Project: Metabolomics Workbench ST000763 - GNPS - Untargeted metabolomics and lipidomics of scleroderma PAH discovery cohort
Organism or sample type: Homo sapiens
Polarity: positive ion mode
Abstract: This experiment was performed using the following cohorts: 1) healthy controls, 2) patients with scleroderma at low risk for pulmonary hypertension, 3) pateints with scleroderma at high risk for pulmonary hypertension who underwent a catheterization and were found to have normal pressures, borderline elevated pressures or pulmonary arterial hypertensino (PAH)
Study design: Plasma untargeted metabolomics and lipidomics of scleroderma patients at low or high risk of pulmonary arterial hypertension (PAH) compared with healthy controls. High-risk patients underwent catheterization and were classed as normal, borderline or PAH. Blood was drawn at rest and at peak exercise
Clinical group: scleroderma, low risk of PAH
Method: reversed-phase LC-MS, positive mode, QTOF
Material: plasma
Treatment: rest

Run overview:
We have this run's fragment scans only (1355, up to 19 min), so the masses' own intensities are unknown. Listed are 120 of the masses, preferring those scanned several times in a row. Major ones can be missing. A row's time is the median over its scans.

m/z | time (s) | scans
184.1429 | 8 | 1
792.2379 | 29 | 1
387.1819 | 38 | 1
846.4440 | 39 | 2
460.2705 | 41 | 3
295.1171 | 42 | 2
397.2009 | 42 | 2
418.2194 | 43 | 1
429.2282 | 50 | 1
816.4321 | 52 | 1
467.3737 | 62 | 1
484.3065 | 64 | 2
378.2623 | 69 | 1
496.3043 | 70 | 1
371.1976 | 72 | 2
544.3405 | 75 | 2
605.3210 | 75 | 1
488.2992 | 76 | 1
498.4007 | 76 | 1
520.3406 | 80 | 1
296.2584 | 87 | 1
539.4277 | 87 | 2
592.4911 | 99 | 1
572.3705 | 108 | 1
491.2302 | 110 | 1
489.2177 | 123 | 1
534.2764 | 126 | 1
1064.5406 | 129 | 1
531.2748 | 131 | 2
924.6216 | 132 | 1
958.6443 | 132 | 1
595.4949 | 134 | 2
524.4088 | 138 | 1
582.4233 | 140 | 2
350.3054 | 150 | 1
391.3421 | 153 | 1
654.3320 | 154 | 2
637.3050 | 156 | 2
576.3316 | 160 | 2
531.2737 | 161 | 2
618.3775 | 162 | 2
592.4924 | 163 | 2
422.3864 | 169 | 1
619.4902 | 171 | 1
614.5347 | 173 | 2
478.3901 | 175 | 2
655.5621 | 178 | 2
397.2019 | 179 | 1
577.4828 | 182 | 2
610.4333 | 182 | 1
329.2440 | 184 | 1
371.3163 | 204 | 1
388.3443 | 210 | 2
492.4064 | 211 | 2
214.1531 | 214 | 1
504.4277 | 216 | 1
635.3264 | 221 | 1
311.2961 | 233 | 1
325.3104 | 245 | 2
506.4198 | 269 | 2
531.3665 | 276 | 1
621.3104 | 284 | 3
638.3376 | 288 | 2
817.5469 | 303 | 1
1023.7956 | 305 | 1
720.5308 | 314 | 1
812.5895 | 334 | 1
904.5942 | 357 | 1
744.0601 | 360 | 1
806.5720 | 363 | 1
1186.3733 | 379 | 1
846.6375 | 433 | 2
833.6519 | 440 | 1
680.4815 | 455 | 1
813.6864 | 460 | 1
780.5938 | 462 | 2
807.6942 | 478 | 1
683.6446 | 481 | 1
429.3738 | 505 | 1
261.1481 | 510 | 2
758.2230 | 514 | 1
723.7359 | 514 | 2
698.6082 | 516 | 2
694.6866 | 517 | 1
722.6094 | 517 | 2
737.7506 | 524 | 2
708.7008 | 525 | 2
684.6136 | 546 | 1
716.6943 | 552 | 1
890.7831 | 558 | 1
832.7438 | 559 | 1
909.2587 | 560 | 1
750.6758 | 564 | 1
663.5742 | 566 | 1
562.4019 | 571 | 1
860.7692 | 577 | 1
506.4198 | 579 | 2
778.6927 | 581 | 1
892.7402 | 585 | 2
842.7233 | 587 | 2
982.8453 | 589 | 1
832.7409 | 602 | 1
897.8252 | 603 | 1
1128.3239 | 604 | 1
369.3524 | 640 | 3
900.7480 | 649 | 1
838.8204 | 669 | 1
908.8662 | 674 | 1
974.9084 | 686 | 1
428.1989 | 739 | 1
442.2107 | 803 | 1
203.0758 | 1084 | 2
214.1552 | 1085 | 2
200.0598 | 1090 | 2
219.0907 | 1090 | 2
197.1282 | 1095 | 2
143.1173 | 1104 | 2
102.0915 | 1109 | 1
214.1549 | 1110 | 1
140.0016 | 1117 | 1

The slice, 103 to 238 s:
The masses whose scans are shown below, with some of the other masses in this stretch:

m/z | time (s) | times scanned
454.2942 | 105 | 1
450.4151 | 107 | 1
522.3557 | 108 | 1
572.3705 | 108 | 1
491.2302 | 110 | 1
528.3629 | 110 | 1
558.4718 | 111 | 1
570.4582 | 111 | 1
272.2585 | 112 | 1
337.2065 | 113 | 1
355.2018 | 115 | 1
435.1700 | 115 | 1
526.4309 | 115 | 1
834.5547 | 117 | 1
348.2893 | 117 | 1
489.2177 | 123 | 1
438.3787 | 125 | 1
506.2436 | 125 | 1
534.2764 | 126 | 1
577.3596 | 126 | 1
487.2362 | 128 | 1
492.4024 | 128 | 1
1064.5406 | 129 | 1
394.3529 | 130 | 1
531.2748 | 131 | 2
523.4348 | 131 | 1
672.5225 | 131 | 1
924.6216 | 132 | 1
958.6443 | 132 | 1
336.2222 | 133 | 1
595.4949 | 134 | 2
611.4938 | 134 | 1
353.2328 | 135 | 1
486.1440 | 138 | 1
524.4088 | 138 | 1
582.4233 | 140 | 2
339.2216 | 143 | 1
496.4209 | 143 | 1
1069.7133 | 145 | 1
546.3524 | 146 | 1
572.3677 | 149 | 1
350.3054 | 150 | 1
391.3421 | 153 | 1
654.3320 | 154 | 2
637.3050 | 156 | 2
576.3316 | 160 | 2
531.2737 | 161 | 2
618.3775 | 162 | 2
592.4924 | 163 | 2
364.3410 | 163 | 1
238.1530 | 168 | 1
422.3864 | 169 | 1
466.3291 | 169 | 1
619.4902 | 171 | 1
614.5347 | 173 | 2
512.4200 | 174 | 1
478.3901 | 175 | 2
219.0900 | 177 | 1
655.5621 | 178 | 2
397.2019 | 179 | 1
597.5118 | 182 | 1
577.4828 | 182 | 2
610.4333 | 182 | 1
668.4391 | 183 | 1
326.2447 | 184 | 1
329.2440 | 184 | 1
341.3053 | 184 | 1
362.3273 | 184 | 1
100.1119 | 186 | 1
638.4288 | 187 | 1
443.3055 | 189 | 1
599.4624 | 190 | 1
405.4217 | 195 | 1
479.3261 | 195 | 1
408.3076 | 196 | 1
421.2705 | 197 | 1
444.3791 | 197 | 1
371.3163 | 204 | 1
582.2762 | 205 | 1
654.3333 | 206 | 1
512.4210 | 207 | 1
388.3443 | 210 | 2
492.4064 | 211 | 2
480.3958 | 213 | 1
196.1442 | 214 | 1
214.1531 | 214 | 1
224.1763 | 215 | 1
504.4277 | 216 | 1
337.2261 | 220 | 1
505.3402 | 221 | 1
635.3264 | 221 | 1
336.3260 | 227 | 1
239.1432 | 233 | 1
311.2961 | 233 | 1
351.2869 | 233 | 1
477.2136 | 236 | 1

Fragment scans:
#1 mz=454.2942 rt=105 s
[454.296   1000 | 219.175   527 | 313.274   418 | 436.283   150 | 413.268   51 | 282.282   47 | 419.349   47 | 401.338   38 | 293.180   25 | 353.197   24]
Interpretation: Fragments are those of a lysophosphatidylethanolamine. Mass fits LPE 16:0, C21H44NO7P, as [M+H]+. Branching and the place of the chain on the backbone are not determined.
Annotated peaks: m/z 219.175 C15H23O+; m/z 313.274 C19H37O3+; m/z 413.268 C19H42O7P+ (loss of C2H3N); m/z 436.283 C21H43NO6P+ (loss of H2O); m/z 454.296 precursor

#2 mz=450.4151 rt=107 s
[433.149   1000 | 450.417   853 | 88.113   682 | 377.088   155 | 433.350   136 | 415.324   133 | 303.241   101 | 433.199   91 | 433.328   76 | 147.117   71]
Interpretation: Small ions: 147.117 C11H15+, 88.113 C5H14N+.

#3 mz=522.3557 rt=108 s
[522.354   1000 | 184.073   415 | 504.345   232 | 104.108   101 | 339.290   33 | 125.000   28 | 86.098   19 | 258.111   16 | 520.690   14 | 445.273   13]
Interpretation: Fragments are those of a lysophosphatidylcholine. Mass fits LPC 18:1, C26H52NO7P, as [M+H]+. Double-bond position and branching are not determined.
Annotated peaks: m/z 104.108 C5H14NO+; m/z 125.000 C2H6O4P+; m/z 184.073 C5H15NO4P+; m/z 339.290 C21H39O3+; m/z 504.345 C26H51NO6P+ (loss of H2O); m/z 522.354 precursor

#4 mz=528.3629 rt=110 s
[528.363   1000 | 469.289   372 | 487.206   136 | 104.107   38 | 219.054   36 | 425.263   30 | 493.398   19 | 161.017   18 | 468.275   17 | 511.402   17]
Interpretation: Losses from the precursor: C3H9N to 469.289. Small ions: 104.107 C5H14NO+.

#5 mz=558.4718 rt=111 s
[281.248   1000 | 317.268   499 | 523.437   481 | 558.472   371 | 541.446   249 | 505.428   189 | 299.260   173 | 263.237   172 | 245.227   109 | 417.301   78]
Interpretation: Best ion formula, uncertain: C32H64NO6+. Confidence 0.89.
Annotated peaks: m/z 245.227 C18H29+; m/z 263.237 C18H31O+; m/z 281.248 C18H33O2+; m/z 299.260 C18H35O3+; m/z 317.268 C18H37O4+; m/z 505.428 C32H57O4+ (loss of 2 H2O + NH3); m/z 523.437 C32H59O5+ (loss of H2O + NH3); m/z 541.446 C32H61O6+ (loss of NH3); m/z 558.472 precursor

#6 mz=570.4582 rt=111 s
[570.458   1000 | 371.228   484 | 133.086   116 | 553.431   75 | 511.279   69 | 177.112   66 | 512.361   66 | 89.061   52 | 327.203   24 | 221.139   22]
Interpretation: Likely formula C29H60O9 ([M+NH4]+, ion C29H64NO9+). Confidence 0.96. Class: Organooxygen compounds.
Ranked candidates for C29H60O9 [M+NH4]+: 23% CCCCCCCCCCCC(C)OCCOCCOCCOCCOCCOCCOCCOCCO; 6% CCCCCCCCCCCCCOCCOCCOCCOCCOCCOCCOCCOCCO; 3% CCCCCCC(CCCCCC)OCCOCCOCCOCCOCCOCCOCCOCCO (in silico); 68% not listed
Annotated peaks: m/z 89.061 C4H9O2+; m/z 133.086 C6H13O3+; m/z 177.112 C8H17O4+; m/z 221.139 C10H21O5+; m/z 327.203 C14H31O8+; m/z 371.228 C16H35O9+; m/z 553.431 C29H61O9+ (loss of NH3); m/z 570.458 precursor

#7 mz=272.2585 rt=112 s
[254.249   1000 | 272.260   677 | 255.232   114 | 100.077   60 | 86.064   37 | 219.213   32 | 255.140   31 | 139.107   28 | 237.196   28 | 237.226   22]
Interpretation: Likely formula C16H33NO2 ([M+H]+, ion C16H34NO2+). This scan alone may not settle the call. Confidence 0.75.
Ranked candidates for C16H33NO2 [M+H]+: 10% CCCCCCCCCCCCN1CCOC(O)C1 (in silico); 90% not listed
Annotated peaks: m/z 254.249 C16H32NO+ (loss of H2O); m/z 255.232 C16H31O2+ (loss of NH3); m/z 272.260 precursor

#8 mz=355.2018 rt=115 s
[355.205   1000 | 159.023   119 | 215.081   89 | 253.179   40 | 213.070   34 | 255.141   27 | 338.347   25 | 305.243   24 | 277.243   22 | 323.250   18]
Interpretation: Tentative formulas, best first: C21H27N2O3+, score 0.39.

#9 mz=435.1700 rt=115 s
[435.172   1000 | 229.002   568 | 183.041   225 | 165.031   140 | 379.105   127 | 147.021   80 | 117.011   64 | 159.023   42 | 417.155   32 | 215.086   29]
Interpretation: Likely formula C19H32O7P2 ([M+H]+, ion C19H33O7P2+). Confidence 0.94. Class: Benzene and substituted derivatives.
Ranked candidates for C19H32O7P2 [M+H]+: 20% CC(C)(C)c1ccc(OP2OCC(CO)(COP(O)O)CO2)c(C(C)(C)C)c1 (in silico); 80% not listed
Annotated peaks: m/z 147.021 C5H8O3P+; m/z 165.031 C5H10O4P+; m/z 215.086 C17H11+; m/z 229.002 C5H11O6P2+; m/z 435.172 precursor

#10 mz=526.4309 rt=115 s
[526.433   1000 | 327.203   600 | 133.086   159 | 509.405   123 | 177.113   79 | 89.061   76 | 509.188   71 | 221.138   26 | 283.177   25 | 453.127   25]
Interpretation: Likely formula C27H56O8 ([M+NH4]+, ion C27H60NO8+). Confidence 0.92. Class: Organooxygen compounds.
Annotated peaks: m/z 283.177 C12H27O7+; m/z 327.203 C14H31O8+; m/z 509.405 C27H57O8+ (loss of NH3); m/z 526.433 precursor

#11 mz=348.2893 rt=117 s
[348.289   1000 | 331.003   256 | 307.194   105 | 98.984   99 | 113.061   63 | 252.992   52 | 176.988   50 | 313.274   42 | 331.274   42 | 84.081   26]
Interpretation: Best ion formula, uncertain: C22H38NO2+.

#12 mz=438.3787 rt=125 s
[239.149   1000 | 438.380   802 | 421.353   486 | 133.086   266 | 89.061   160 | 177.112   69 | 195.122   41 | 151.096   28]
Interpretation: Likely formula C23H48O6 ([M+NH4]+, ion C23H52NO6+). Confidence 0.98. Class: Organooxygen compounds.
Ranked candidates for C23H48O6 [M+NH4]+: 20% 2-[2-[2-[2-(2-tridecoxyethoxy)ethoxy]ethoxy]ethoxy]ethanol, CCCCCCCCCCCCCOCCOCCOCCOCCOCCO; 8% CCCCCCCCCCCC(C)OCCOCCOCCOCCOCCO (in silico); 3% CC(C)CC(C)CCCC(C)CCOCCOCCOCCOCCOCCO; 69% not listed
Annotated peaks: m/z 195.122 C8H19O5+; m/z 239.149 C10H23O6+; m/z 421.353 C23H49O6+ (loss of NH3); m/z 438.380 precursor

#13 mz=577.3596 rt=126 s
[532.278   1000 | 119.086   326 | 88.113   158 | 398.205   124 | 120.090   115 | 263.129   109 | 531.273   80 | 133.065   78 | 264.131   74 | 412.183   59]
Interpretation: Small ions: 119.086 C9H11+, 88.113 C5H14N+.

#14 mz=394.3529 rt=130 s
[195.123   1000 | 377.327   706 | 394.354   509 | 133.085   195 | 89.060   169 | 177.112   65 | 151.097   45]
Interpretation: Likely formula C21H44O5 ([M+NH4]+, ion C21H48NO5+). Confidence 0.95. Class: Organooxygen compounds.
Ranked candidates for C21H44O5 [M+NH4]+: 26% 2-[2-[2-(2-tridecoxyethoxy)ethoxy]ethoxy]ethanol, CCCCCCCCCCCCCOCCOCCOCCOCCO; 3% 2-[2-[2-[2-(11-methyldodecoxy)ethoxy]ethoxy]ethoxy]ethanol, CC(C)CCCCCCCCCCOCCOCCOCCOCCO; 71% not listed
Annotated peaks: m/z 151.097 C6H15O4+; m/z 195.123 C8H19O5+; m/z 377.327 C21H45O5+ (loss of NH3); m/z 394.354 precursor

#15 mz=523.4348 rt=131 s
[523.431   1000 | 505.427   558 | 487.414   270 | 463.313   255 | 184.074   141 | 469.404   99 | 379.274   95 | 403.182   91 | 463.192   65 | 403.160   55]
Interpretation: Best ion formula, uncertain: C32H59O5+. Confidence 0.54.
Annotated peaks: m/z 469.404 C32H53O2+ (loss of 3 H2O); m/z 487.414 C32H55O3+ (loss of 2 H2O); m/z 505.427 C32H57O4+ (loss of H2O); m/z 523.431 precursor

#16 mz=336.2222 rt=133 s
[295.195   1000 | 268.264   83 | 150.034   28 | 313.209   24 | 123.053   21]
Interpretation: Tentative formulas, best first: C16H34NO4S+, score 0.14.

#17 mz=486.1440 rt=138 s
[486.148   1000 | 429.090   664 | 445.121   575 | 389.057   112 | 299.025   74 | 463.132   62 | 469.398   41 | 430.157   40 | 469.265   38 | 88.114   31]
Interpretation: Likely siloxane background ion. Confidence 0.95.

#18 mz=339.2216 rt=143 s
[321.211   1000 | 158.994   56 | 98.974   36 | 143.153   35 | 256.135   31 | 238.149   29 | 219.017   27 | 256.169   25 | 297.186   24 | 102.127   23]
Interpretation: Likely metal adduct ion. Confidence 0.65.

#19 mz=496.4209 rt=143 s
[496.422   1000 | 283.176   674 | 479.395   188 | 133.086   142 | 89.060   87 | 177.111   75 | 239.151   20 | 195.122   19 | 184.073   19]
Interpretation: Likely formula C26H54O7 ([M+NH4]+, ion C26H58NO7+). Confidence 0.99. Class: Organooxygen compounds.
Annotated peaks: m/z 283.176 C12H27O7+; m/z 479.395 C26H55O7+ (loss of NH3); m/z 496.422 precursor

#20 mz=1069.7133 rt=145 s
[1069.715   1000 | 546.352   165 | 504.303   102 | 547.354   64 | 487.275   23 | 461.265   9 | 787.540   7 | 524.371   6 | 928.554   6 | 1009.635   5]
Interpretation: Composition C52H108N2NaO14P2+; not identified further. Another ion of the same compound would help confirm this.

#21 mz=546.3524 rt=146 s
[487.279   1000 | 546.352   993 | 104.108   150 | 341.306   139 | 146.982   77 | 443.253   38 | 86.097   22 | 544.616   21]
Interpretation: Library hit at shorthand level: LPC 18:0 | C26H54NO7P | [M+Na]+. (lysophosphatidylcholine).
Annotated peaks: m/z 104.108 C5H14NO+; m/z 146.982 C2H5NaO4P+; m/z 341.306 C21H41O3+; m/z 443.253 C21H41NaO6P+; m/z 487.279 C23H45NaO7P+ (loss of C3H9N); m/z 546.352 precursor

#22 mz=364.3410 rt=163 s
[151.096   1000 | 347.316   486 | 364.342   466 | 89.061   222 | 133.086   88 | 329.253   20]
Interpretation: Likely 2-[2-(2-tetradecoxyethoxy)ethoxy]ethanol, CCCCCCCCCCCCCCOCCOCCOCCO or a close isomer (C20H42O4, [M+NH4]+). Confidence 0.72. Class: Organooxygen compounds.
Annotated peaks: m/z 151.096 C6H15O4+; m/z 347.316 C20H43O4+ (loss of NH3); m/z 364.342 precursor

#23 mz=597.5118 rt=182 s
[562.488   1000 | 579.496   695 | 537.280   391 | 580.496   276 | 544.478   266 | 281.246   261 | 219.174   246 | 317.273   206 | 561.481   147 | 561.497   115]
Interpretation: Best ion formula, uncertain: C36H69O6+. This scan alone may not settle the call.

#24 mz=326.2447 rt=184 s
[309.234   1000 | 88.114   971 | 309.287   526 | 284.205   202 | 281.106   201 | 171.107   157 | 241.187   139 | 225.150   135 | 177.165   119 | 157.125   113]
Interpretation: Not annotated.

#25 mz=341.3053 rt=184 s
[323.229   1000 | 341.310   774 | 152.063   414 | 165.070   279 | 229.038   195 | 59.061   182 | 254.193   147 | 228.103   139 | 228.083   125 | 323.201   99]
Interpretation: Small ions: 59.061 C2H7N2+.

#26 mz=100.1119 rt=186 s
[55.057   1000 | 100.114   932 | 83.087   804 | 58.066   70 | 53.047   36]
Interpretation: Composition C6H14N+; not identified further. This scan alone may not settle the call.

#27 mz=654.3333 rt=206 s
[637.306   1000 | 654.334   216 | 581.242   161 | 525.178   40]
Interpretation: [M+NH4]+ of C33H50O8P2; best candidate, uncertain: CC(C)(C)c1ccc(OP2(=O)OCC3(CO2)COP(=O)(Oc2ccc(C(C)(C)C)cc2C(C)(C)C)OC3)c(C(C)(C)C)c1. Confidence 0.63.
Ranked candidates for C33H50O8P2 [M+NH4]+: 63% CC(C)(C)c1ccc(OP2(=O)OCC3(CO2)COP(=O)(Oc2ccc(C(C)(C)C)cc2C(C)(C)C)OC3)c(C(C)(C)C)c1; 37% not listed
Annotated peaks: m/z 581.242 C29H43O8P2+ (loss of C4H11N); m/z 637.306 C33H51O8P2+ (loss of NH3); m/z 654.334 precursor

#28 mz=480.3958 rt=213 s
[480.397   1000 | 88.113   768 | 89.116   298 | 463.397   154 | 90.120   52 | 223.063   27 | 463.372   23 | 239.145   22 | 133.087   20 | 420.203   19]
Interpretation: Best ion formula, uncertain: C29H52NO4+. What was isolated is the M+2 isotope of that ion. Confidence 0.68.

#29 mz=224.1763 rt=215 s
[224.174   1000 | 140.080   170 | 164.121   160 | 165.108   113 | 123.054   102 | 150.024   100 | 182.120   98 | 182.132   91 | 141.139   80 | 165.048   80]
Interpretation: Small ions: 141.139 C8H17N2+.

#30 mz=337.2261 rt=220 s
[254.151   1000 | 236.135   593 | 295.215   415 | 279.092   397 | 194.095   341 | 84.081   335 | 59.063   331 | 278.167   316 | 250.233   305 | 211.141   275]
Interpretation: Losses from the precursor: C2H2O to 295.215. Small ions: 84.081 C5H10N+. Commonly read as 84.081 (lysine or pipecolate immonium), though other structures fit.

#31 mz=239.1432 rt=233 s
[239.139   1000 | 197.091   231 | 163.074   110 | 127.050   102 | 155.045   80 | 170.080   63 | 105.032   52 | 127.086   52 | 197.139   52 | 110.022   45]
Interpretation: Not annotated.

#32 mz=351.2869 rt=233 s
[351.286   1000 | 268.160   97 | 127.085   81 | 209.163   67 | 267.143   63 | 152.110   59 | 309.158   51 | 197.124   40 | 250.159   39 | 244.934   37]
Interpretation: Unassigned.

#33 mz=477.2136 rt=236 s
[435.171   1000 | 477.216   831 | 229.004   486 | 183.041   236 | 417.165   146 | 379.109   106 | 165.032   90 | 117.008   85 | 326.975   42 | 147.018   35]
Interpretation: Best ion formula, uncertain: C22H39O7P2+. Confidence 0.74.
Annotated peaks: m/z 165.032 C5H10O4P+; m/z 379.109 C15H25O7P2+ (loss of C7H14); m/z 435.171 C19H33O7P2+ (loss of C3H6); m/z 477.216 precursor

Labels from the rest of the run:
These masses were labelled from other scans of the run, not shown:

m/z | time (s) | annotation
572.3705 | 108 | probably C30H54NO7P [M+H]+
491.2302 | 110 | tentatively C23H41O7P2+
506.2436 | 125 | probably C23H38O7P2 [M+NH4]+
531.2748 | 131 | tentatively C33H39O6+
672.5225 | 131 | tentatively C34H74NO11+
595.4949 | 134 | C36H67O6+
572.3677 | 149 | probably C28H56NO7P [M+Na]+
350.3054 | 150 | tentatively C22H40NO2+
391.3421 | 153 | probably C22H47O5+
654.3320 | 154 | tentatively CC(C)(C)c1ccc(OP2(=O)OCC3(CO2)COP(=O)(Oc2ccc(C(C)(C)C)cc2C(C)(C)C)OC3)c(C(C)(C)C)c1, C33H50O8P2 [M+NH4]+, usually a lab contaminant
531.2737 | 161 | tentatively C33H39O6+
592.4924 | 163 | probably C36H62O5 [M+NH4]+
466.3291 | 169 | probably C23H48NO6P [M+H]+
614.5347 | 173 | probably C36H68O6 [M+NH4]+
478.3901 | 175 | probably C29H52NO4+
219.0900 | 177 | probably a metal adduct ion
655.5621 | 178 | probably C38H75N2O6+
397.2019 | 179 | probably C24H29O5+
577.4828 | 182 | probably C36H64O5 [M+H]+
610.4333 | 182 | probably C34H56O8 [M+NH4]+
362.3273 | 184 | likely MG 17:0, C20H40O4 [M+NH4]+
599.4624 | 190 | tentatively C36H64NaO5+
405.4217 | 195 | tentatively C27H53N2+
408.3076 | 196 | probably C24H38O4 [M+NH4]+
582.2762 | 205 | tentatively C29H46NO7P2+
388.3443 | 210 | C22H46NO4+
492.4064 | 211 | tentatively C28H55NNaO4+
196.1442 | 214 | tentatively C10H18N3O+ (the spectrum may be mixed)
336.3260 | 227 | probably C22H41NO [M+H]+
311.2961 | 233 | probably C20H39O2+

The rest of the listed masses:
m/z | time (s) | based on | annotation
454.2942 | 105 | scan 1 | LPE 16:0, C21H44NO7P [M+H]+
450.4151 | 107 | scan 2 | unlabelled
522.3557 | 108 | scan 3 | LPC 18:1, C26H52NO7P [M+H]+
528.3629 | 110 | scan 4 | unlabelled
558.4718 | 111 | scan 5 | tentatively C32H64NO6+
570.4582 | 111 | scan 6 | probably C29H60O9 [M+NH4]+
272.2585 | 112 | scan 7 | probably C16H33NO2 [M+H]+
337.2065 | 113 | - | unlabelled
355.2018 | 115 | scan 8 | unlabelled
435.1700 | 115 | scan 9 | probably C19H32O7P2 [M+H]+
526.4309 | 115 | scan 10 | probably C27H56O8 [M+NH4]+
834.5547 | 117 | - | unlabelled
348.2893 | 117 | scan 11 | tentatively C22H38NO2+
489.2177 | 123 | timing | probably [M+H]+ of the molecule that gives 506.2436 (C23H38O7P2)
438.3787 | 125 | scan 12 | probably C23H48O6 [M+NH4]+
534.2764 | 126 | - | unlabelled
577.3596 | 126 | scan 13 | unlabelled
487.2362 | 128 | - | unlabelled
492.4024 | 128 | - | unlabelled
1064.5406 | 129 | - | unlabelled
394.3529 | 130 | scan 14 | probably C21H44O5 [M+NH4]+
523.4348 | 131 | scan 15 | tentatively C32H59O5+
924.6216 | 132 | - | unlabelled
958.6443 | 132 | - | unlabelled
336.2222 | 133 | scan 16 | unlabelled
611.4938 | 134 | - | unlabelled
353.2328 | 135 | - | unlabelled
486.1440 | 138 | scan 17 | probably a siloxane background ion
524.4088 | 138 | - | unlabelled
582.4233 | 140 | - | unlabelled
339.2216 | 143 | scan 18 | probably a metal adduct ion
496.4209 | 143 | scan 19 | probably C26H54O7 [M+NH4]+, in a PEG-type series, so probably a contaminant
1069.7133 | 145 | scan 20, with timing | probably [2M+Na]+ of the molecule that gives 546.3524 (putatively LPC 18:0)
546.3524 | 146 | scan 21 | putatively LPC 18:0, C26H54NO7P [M+Na]+
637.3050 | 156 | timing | probably [M+H]+ of the molecule that gives 654.3320 (C33H50O8P2), usually a lab contaminant
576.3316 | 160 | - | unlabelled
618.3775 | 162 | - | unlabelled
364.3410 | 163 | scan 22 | likely 2-[2-(2-tetradecoxyethoxy)ethoxy]ethanol or an isomer, C20H42O4 [M+NH4]+, usually a lab contaminant
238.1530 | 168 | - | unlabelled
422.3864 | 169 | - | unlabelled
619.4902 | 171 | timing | probably [M+Na]+ of the molecule that gives 614.5347 (C36H68O6)
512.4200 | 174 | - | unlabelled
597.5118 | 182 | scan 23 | tentatively C36H69O6+
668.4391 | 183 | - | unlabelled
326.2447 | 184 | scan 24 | unlabelled
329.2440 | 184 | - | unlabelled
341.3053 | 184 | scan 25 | unlabelled
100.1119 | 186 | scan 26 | probably C6H14N+
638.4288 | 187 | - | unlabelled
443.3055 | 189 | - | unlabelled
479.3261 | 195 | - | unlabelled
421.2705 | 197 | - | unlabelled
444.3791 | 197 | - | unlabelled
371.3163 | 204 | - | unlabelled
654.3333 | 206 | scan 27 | tentatively CC(C)(C)c1ccc(OP2(=O)OCC3(CO2)COP(=O)(Oc2ccc(C(C)(C)C)cc2C(C)(C)C)OC3)c(C(C)(C)C)c1, C33H50O8P2 [M+NH4]+, usually a lab contaminant
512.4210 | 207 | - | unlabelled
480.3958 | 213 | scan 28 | perhaps an isotope peak of C29H52NO4+
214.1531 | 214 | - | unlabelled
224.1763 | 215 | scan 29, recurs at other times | unlabelled (perhaps background, or a peak's tail)
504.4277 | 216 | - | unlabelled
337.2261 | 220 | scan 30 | unlabelled
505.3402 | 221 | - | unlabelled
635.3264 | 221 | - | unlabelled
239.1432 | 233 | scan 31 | unlabelled
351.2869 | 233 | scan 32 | unlabelled
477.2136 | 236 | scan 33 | tentatively C22H39O7P2+

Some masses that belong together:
- At 125 s, 2 masses probably come from one molecule, C23H38O7P2: 506.2436 [M+NH4]+ and 489.2177 [M+H]+.
- At 146 s, 2 masses probably come from one molecule, putatively LPC 18:0 (C26H54NO7P): 546.3524 [M+Na]+ and 1069.7133 [2M+Na]+.
- At 154 s, 2 masses probably come from one molecule, tentatively CC(C)(C)c1ccc(OP2(=O)OCC3(CO2)COP(=O)(Oc2ccc(C(C)(C)C)cc2C(C)(C)C)OC3)c(C(C)(C)C)c1 (C33H50O8P2), usually a lab contaminant: 654.3320 [M+NH4]+ and 637.3050 [M+H]+.
- At 173 s, 2 masses probably come from one molecule, C36H68O6: 614.5347 [M+NH4]+ and 619.4902 [M+Na]+.